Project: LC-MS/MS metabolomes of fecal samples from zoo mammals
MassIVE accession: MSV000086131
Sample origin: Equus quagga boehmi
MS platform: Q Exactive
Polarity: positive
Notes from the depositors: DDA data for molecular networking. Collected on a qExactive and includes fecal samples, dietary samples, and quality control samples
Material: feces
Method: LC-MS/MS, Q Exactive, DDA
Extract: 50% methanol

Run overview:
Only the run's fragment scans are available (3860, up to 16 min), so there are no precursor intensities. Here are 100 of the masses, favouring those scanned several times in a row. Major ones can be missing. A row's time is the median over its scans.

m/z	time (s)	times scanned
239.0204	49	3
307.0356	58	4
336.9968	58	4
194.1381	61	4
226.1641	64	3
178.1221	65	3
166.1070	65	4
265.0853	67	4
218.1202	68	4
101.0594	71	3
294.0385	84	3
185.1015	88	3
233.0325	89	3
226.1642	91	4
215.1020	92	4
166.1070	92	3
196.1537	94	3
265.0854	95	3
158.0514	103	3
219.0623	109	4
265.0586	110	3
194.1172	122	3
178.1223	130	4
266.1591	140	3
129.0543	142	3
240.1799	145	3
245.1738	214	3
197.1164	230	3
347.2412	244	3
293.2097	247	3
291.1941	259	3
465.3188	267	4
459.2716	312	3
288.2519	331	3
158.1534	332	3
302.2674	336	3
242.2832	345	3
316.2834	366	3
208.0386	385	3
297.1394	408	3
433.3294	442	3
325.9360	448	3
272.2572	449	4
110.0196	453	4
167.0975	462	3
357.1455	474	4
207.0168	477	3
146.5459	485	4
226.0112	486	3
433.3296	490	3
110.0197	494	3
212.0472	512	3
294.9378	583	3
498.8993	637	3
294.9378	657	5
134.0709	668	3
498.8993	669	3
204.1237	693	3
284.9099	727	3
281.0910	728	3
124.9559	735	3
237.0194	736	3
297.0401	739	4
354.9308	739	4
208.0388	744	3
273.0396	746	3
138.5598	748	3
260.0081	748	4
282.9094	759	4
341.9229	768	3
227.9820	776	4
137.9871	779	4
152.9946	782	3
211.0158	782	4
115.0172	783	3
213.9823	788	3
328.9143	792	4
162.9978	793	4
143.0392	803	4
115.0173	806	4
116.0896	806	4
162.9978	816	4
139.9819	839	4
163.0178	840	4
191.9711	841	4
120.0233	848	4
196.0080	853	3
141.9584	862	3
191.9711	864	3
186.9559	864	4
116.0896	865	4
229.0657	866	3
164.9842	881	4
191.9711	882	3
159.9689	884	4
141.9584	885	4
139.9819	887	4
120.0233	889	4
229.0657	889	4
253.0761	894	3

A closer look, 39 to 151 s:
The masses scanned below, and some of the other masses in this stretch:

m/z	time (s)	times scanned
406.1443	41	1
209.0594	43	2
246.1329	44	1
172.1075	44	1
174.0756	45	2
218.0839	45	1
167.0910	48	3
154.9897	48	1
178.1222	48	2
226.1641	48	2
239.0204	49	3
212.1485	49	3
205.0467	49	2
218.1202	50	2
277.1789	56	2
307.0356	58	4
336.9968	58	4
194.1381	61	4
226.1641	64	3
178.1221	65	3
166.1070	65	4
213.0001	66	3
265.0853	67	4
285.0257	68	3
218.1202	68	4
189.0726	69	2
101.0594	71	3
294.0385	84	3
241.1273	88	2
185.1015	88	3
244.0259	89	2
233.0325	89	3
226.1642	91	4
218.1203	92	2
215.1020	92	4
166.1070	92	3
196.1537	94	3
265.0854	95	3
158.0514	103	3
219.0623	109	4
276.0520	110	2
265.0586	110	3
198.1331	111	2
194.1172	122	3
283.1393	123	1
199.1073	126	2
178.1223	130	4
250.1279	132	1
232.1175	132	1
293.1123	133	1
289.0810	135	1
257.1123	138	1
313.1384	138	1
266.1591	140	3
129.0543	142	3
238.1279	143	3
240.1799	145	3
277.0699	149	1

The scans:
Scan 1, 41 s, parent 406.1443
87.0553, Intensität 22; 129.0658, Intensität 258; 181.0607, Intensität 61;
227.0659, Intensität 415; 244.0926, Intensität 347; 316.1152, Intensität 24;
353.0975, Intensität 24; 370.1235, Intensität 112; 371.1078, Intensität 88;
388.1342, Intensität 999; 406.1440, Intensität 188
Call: Best ion formula, uncertain: C15H24N3O10+.
Annotated peaks:
129.0658 C5H9N2O2+
181.0607 C8H9N2O3+
227.0659 C9H11N2O5+
244.0926 C9H14N3O5+
370.1235 C15H20N3O8+ (loss of 2 H2O)
371.1078 C15H19N2O9+ (loss of H2O + NH3)
388.1342 C15H22N3O9+ (loss of H2O)
406.1440 C15H24N3O10+ (precursor)

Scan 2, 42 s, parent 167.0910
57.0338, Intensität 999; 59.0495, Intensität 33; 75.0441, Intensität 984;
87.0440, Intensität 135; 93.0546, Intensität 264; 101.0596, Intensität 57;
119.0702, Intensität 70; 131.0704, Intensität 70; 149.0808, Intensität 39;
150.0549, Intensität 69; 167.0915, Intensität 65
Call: [M+H]+ of C6H14O5, probably Diglycerol, OCC(O)COCC(O)CO.
Chance of each structure for C6H14O5 [M+H]+:
Diglycerol, OCC(O)COCC(O)CO (0.74)
other (0.26)
Annotated peaks:
57.0338 C3H5O+
75.0441 C3H7O2+ (loss of C3H8O3)
87.0440 C4H7O2+
93.0546 C3H9O3+ (loss of C3H6O2)
101.0596 C5H9O2+
119.0702 C5H11O3+ (loss of CH4O2)
131.0704 C6H11O3+ (loss of 2 H2O)
167.0915 C6H15O5+ (precursor)

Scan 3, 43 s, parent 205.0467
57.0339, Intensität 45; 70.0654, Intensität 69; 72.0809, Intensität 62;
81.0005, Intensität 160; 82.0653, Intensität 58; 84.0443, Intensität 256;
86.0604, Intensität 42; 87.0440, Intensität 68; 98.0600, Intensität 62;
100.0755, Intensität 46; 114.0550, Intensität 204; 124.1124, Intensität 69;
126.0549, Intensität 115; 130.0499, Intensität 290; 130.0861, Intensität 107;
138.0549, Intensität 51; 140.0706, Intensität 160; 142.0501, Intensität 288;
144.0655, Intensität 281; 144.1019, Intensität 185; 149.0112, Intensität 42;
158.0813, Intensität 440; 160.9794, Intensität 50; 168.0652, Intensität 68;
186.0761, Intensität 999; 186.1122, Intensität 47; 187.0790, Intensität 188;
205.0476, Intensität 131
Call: Composition C6H14KO5+; not identified further. This ion alone may not settle the call. Much of the strong signal is not assigned to this ion.

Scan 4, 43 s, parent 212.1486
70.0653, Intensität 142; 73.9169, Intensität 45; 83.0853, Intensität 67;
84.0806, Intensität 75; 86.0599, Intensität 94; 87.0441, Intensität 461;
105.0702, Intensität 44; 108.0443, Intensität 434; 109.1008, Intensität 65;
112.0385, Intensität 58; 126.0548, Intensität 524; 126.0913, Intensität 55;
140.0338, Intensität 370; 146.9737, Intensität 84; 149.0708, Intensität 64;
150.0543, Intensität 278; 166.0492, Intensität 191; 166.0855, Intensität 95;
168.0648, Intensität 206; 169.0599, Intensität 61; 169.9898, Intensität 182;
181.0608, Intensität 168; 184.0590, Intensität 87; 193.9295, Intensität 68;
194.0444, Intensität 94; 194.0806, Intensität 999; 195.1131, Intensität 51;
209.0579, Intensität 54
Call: Best ion formula, uncertain: C8H22NO5+. This ion alone may not settle the call.

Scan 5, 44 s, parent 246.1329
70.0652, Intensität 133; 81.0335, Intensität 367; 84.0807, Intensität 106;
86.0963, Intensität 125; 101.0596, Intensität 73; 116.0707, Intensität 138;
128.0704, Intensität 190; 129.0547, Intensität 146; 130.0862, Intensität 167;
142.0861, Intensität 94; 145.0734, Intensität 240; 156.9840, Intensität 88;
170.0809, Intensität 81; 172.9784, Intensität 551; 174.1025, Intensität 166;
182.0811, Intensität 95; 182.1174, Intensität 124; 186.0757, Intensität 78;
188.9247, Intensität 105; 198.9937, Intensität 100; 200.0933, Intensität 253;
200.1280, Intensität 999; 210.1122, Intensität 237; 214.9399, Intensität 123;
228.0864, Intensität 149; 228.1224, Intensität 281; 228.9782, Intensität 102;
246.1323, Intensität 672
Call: Likely formula C11H19NO5 ([M+H]+, ion C11H20NO5+).
Annotated peaks:
70.0652 C4H8N+
81.0335 C5H5O+
84.0807 C5H10N+
86.0963 C5H12N+
101.0596 C5H9O2+
116.0707 C5H10NO2+
128.0704 C6H10NO2+
129.0547 C6H9O3+
130.0862 C6H12NO2+
142.0861 C7H12NO2+
170.0809 C8H12NO3+ (loss of C3H8O2)
182.0811 C9H12NO3+
182.1174 C10H16NO2+ (loss of CH2O2 + H2O)
186.0757 C8H12NO4+ (loss of C3H8O)
200.1280 C10H18NO3+ (loss of CH2O2)
210.1122 C11H16NO3+ (loss of 2 H2O)
228.1224 C11H18NO4+ (loss of H2O)
246.1323 C11H20NO5+ (precursor)

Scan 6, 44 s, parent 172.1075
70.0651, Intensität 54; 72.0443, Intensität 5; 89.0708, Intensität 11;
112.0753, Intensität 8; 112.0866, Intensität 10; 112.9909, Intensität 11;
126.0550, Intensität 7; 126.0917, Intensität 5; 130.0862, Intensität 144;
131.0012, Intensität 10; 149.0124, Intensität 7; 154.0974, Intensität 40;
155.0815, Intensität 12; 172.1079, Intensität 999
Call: Likely formula C7H13N3O2 ([M+H]+, ion C7H14N3O2+).
Chance of each structure for C7H13N3O2 [M+H]+:
2-(1-carbamimidoylpyrrolidin-2-yl)acetic acid, N=C(N)N1CCCC1CC(=O)O (0.50)
other (0.50)
Annotated peaks:
70.0651 C4H8N+
89.0708 C3H9N2O+ (loss of C4H5NO)
112.0753 C6H10NO+ (loss of CH4N2O)
112.0866 C5H10N3+ (loss of C2H4O2)
126.0550 C6H8NO2+ (loss of CH6N2)
130.0862 C6H12NO2+ (loss of CH2N2)
154.0974 C7H12N3O+ (loss of H2O)
155.0815 C7H11N2O2+ (loss of NH3)
172.1079 C7H14N3O2+ (precursor)

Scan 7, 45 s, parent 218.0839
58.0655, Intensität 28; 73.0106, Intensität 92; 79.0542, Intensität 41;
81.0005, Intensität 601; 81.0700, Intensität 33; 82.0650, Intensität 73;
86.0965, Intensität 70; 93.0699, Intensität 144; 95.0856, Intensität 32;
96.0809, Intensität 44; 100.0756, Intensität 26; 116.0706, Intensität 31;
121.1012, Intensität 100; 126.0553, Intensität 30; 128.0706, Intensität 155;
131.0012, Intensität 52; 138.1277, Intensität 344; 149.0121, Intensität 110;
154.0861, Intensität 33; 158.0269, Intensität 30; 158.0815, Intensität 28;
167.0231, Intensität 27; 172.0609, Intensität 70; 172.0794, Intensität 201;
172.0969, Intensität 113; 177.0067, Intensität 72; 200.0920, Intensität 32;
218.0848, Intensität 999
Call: Likely formula C9H15NO3S ([M+H]+, ion C9H16NO3S+).
Annotated peaks:
58.0655 C3H8N+
73.0106 C3H5S+
79.0542 C6H7+
81.0005 CH5O2S+
81.0700 C6H9+
82.0650 C5H8N+
86.0965 C5H12N+
93.0699 C7H9+
95.0856 C7H11+
96.0809 C6H10N+
100.0756 C5H10NO+
116.0706 C5H10NO2+
121.1012 C9H13+ (loss of H3NO3S)
126.0553 C6H8NO2+ (loss of C3H8OS)
128.0706 C6H10NO2+ (loss of C3H6OS)
138.1277 C9H16N+ (loss of SO3)
154.0861 C8H12NO2+ (loss of CH4OS)
158.0269 C6H8NO2S+ (loss of C3H8O)
158.0815 C7H12NO3+ (loss of C2H4S)
172.0794 C8H14NOS+ (loss of CH2O2)
172.0969 C8H14NO3+ (loss of CH2S)
218.0848 C9H16NO3S+ (precursor)

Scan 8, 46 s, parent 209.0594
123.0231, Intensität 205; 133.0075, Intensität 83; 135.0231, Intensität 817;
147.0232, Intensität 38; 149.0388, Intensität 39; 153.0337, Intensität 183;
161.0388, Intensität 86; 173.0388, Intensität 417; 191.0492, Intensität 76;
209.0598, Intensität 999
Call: Reads as calcium adduct ion (CaC8H13N2O2+). This scan alone may not settle the call.

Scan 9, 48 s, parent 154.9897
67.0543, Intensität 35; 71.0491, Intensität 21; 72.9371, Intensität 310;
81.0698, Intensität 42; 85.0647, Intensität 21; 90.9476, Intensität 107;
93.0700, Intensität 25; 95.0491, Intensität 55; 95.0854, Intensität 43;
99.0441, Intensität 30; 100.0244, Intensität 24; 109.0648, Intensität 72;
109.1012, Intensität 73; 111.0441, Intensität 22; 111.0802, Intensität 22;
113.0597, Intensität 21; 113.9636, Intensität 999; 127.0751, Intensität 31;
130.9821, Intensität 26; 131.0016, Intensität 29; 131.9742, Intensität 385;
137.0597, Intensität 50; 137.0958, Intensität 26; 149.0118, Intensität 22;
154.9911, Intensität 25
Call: Likely inorganic or metal-containing ion.

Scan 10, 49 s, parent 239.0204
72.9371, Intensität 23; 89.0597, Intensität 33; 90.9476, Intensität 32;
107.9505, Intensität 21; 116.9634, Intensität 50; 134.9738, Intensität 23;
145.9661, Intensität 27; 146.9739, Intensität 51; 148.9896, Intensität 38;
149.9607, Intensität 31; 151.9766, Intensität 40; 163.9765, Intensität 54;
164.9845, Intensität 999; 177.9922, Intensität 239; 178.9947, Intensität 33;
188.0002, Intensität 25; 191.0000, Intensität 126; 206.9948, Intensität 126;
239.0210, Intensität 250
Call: Reads as iron adduct ion (FeC6H15O6+).

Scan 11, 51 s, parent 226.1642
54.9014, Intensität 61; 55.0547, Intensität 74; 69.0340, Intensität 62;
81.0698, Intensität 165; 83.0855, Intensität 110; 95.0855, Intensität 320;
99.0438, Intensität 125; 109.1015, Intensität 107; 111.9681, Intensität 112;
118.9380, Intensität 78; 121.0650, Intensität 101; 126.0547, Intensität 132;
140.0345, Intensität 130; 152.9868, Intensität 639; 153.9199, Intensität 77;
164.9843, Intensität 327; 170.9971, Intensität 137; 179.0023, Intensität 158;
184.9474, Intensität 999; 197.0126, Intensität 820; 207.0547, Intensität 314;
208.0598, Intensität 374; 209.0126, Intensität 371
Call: Fragments with one fitting formula: 109.1015 C8H13+, 95.0855 C7H11+, 83.0855 C6H11+, 81.0698 C6H9+, 55.0547 C4H7+. No confident formula. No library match.

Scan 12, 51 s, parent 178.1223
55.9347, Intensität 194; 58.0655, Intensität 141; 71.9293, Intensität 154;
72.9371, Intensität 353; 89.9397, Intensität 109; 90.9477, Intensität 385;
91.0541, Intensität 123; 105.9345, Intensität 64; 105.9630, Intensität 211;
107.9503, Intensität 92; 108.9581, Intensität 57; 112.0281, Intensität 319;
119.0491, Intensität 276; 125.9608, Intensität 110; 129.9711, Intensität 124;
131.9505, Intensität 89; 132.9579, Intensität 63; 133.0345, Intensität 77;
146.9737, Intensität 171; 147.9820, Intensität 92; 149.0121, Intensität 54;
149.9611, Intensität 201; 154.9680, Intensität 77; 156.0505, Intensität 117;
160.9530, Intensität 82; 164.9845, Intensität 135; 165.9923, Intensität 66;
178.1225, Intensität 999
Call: Best ion formula, uncertain: C11H16NO+. Much of the strong signal is not assigned to this ion.

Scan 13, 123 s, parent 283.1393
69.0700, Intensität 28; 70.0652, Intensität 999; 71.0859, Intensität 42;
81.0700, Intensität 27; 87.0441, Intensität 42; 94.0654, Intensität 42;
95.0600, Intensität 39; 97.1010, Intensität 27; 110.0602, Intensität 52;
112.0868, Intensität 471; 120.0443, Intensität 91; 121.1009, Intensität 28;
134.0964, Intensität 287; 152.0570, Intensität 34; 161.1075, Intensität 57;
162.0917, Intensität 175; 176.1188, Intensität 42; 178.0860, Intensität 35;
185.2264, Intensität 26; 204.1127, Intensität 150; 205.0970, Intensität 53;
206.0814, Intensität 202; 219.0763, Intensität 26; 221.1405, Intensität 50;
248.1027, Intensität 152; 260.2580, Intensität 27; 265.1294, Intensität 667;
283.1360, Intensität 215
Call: Likely formula C12H18N4O4 ([M+H]+, ion C12H19N4O4+).
Chance of each structure for C12H18N4O4 [M+H]+:
N=C(N)NCCCC(C(=O)O)n1c(C=O)ccc1CO (in silico) (0.13)
NC(N)=NCCCC(N=Cc1ccc(CO)o1)C(=O)O (0.09)
other (0.78)
Annotated peaks:
70.0652 C4H8N+
71.0859 C5H11+
87.0441 C4H7O2+
94.0654 C6H8N+
110.0602 C6H8NO+
112.0868 C5H10N3+
120.0443 C7H6NO+
134.0964 C9H12N+
161.1075 C10H13N2+
162.0917 C10H12NO+
176.1188 C10H14N3+
204.1127 C11H14N3O+ (loss of CH5NO3)
205.0970 C11H13N2O2+ (loss of CH6N2O2)
206.0814 C11H12NO3+ (loss of CH7N3O)
221.1405 C11H17N4O+ (loss of CH2O3)
248.1027 C12H14N3O3+ (loss of H2O + NH3)
265.1294 C12H17N4O3+ (loss of H2O)

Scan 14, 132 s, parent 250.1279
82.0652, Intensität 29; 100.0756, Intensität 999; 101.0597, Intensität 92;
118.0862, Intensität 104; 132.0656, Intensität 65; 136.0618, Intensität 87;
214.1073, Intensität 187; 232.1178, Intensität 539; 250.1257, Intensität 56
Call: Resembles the [M+H]+ spectrum of 3-hydroxybutyroyl 5-aminovaleric acid (CC(O)CC(=O)NCCCCC(=O)O, m/z 204.1230); the precursor differs by +CH2O2. (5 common, 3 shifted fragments) Ion C10H20NO6+, neutral C10H19NO6. Treat the relationship as a lead only.
Annotated peaks:
82.0652 C5H8N+
100.0756 C5H10NO+
101.0597 C5H9O2+
118.0862 C5H12NO2+
132.0656 C5H10NO3+
214.1073 C10H16NO4+ (loss of 2 H2O)
232.1178 C10H18NO5+ (loss of H2O)
250.1257 C10H20NO6+ (precursor)

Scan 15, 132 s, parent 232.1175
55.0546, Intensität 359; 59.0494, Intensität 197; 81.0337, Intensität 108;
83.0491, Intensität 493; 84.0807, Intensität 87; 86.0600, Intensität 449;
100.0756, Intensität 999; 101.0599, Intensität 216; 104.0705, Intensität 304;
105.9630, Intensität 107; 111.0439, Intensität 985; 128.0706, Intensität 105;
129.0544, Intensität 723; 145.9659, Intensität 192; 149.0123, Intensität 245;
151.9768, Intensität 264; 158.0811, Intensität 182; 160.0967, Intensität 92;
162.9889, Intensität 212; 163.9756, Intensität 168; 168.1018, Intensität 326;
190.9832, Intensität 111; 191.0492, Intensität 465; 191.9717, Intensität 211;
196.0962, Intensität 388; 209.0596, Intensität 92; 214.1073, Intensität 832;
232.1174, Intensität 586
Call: Best ion formula, uncertain: C10H18NO5+.
Annotated peaks:
55.0546 C4H7+
59.0494 C3H7O+
81.0337 C5H5O+
83.0491 C5H7O+
84.0807 C5H10N+
86.0600 C4H8NO+
100.0756 C5H10NO+
101.0599 C5H9O2+
104.0705 C4H10NO2+
111.0439 C6H7O2+
128.0706 C6H10NO2+
129.0544 C6H9O3+
158.0811 C7H12NO3+ (loss of C3H6O2)
160.0967 C7H14NO3+ (loss of C3H4O2)
168.1018 C9H14NO2+ (loss of CH2O2 + H2O)
196.0962 C10H14NO3+ (loss of 2 H2O)
214.1073 C10H16NO4+ (loss of H2O)
232.1174 C10H18NO5+ (precursor)

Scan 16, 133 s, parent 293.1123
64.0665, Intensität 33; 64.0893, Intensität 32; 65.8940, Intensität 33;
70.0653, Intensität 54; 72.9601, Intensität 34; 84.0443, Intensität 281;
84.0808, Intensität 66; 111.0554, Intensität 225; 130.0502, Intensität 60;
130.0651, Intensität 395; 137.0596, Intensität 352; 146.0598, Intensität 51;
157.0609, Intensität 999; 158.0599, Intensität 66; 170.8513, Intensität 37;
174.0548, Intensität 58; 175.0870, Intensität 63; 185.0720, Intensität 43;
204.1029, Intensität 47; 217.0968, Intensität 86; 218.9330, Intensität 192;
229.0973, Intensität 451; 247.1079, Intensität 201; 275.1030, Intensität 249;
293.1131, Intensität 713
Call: Composition C14H17N2O5+; not identified further.
Annotated peaks:
70.0653 C4H8N+
84.0443 C4H6NO+
84.0808 C5H10N+
111.0554 C5H7N2O+
130.0502 C5H8NO3+
130.0651 C9H8N+
137.0596 C8H9O2+
146.0598 C9H8NO+
157.0609 C6H9N2O3+
158.0599 C10H8NO+
174.0548 C10H8NO2+
175.0870 C10H11N2O+
217.0968 C12H13N2O2+ (loss of C2H4O3)
229.0973 C13H13N2O2+ (loss of CH2O2 + H2O)
247.1079 C13H15N2O3+ (loss of CH2O2)
275.1030 C14H15N2O4+ (loss of H2O)
293.1131 C14H17N2O5+ (precursor)

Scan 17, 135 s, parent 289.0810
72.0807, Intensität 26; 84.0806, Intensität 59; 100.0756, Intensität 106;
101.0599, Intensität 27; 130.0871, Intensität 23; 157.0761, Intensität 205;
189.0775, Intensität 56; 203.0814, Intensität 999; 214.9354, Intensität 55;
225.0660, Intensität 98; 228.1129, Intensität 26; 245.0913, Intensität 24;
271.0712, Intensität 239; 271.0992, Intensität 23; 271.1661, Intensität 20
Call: Best ion formula, uncertain: C14H13N2O5+.
Annotated peaks:
157.0761 C10H9N2+
203.0814 C11H11N2O2+ (loss of C3H2O3)
225.0660 C13H9N2O2+ (loss of CH2O2 + H2O)
271.0712 C14H11N2O4+ (loss of H2O)

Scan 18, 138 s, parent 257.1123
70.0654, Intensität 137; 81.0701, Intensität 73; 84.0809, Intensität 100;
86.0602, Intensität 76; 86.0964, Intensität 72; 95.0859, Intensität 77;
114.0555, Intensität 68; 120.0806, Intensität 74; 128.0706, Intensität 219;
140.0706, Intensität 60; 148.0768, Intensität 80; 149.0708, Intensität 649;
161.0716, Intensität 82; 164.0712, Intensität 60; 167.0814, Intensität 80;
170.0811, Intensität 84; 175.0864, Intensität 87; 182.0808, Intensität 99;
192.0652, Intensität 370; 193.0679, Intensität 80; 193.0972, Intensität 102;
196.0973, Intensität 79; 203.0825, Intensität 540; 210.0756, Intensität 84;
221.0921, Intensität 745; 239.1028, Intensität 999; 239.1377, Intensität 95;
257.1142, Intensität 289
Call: Likely formula C11H16N2O5 ([M+H]+, ion C11H17N2O5+).
Annotated peaks:
70.0654 C4H8N+
81.0701 C6H9+
84.0809 C5H10N+
86.0602 C4H8NO+
86.0964 C5H12N+
95.0859 C7H11+
114.0555 C5H8NO2+
120.0806 C8H10N+
128.0706 C6H10NO2+
140.0706 C7H10NO2+
149.0708 C8H9N2O+
161.0716 C9H9N2O+
164.0712 C9H10NO2+ (loss of C2H7NO3)
167.0814 C8H11N2O2+ (loss of C3H6O3)
170.0811 C8H12NO3+ (loss of C3H5NO2)
175.0864 C10H11N2O+
182.0808 C9H12NO3+ (loss of C2H5NO2)
192.0652 C10H10NO3+
193.0972 C10H13N2O2+ (loss of CH2O2 + H2O)
196.0973 C10H14NO3+ (loss of CH3NO2)
210.0756 C10H12NO4+ (loss of CH5NO)
221.0921 C11H13N2O3+ (loss of 2 H2O)
239.1028 C11H15N2O4+ (loss of H2O)
257.1142 C11H17N2O5+ (precursor)

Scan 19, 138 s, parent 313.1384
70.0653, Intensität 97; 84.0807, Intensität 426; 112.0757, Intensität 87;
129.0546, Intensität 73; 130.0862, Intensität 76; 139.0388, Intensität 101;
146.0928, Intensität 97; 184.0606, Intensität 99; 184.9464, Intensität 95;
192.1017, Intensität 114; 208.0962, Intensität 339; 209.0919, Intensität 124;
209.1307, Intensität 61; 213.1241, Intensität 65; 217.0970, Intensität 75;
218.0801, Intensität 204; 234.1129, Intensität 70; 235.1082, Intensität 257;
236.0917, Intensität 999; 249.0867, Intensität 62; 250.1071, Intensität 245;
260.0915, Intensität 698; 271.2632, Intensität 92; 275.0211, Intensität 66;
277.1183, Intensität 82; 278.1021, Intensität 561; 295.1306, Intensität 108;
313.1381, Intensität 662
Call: Composition C14H21N2O6+; not identified further.
Annotated peaks:
70.0653 C4H8N+
84.0807 C5H10N+
112.0757 C6H10NO+
129.0546 C6H9O3+
130.0862 C6H12NO2+
139.0388 C7H7O3+
184.0606 C8H10NO4+
192.1017 C11H14NO2+
208.0962 C11H14NO3+
209.0919 C10H13N2O3+
213.1241 C10H17N2O3+
217.0970 C12H13N2O2+
234.1129 C13H16NO3+ (loss of CH5NO3)
235.1082 C12H15N2O3+ (loss of C2H6O3)
236.0917 C12H14NO4+ (loss of C2H7NO2)
249.0867 C12H13N2O4+
250.1071 C13H16NO4+ (loss of CH5NO2)
260.0915 C14H14NO4+ (loss of 2 H2O + NH3)
277.1183 C14H17N2O4+ (loss of 2 H2O)
278.1021 C14H16NO5+ (loss of H2O + NH3)
313.1381 C14H21N2O6+ (precursor)

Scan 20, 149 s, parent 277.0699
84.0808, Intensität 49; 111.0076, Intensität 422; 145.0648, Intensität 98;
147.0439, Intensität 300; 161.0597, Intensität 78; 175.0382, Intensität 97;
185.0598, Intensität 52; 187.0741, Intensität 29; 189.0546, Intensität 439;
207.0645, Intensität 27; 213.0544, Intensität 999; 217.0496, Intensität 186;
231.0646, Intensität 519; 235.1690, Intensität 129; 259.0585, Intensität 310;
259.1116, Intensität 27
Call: Likely formula C14H12O6 ([M+H]+, ion C14H13O6+).
Annotated peaks:
111.0076 C5H3O3+
145.0648 C10H9O+
147.0439 C9H7O2+
161.0597 C10H9O2+
175.0382 C10H7O3+
185.0598 C12H9O2+ (loss of C2H4O4)
189.0546 C11H9O3+ (loss of C3H4O3)
213.0544 C13H9O3+ (loss of CH2O2 + H2O)
217.0496 C12H9O4+ (loss of C2H4O2)
231.0646 C13H11O4+ (loss of CH2O2)

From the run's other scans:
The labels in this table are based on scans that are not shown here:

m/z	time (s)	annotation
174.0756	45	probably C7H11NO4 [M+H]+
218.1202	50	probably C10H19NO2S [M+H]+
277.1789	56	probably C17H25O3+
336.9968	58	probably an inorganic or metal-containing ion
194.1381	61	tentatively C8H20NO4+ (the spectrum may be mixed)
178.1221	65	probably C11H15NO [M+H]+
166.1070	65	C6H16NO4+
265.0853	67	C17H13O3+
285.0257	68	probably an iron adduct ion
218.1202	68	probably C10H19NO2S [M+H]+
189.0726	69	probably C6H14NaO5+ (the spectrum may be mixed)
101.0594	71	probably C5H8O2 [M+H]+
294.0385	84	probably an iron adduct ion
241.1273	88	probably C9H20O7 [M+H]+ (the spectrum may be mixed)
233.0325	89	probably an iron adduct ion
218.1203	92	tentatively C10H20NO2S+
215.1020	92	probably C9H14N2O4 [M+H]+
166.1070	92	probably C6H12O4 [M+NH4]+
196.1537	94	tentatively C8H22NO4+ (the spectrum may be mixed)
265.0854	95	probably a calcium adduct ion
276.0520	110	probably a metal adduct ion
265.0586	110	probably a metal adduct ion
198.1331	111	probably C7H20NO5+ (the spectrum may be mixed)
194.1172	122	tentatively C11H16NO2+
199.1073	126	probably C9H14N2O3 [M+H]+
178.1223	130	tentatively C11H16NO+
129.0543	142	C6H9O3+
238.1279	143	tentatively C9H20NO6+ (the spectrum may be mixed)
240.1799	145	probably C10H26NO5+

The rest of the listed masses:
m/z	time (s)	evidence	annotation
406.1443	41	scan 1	tentatively C15H24N3O10+
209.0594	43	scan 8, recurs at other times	probably a calcium adduct ion (perhaps background, or a peak's tail)
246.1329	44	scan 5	probably C11H19NO5 [M+H]+
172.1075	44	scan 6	probably C7H13N3O2 [M+H]+
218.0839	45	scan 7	probably C9H15NO3S [M+H]+
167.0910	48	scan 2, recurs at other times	likely Diglycerol, C6H14O5 [M+H]+ (perhaps background, or a peak's tail)
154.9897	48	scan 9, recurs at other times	probably an inorganic or metal-containing ion (perhaps background, or a peak's tail)
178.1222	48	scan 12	tentatively C11H16NO+ (the spectrum may be mixed)
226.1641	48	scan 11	unlabelled
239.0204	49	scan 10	probably an iron adduct ion
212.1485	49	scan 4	tentatively C8H22NO5+
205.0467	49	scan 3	probably C6H14KO5+ (the spectrum may be mixed)
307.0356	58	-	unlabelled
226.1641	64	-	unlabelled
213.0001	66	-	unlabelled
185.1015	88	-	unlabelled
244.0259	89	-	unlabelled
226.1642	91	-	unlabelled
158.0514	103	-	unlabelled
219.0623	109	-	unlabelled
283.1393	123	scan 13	probably C12H18N4O4 [M+H]+
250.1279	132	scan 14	probably C10H19NO6 [M+H]+
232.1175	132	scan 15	tentatively C10H18NO5+
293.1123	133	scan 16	C14H17N2O5+
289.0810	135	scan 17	tentatively C14H13N2O5+
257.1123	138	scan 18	probably C11H16N2O5 [M+H]+
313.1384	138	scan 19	C14H21N2O6+
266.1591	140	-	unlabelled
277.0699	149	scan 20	probably C14H12O6 [M+H]+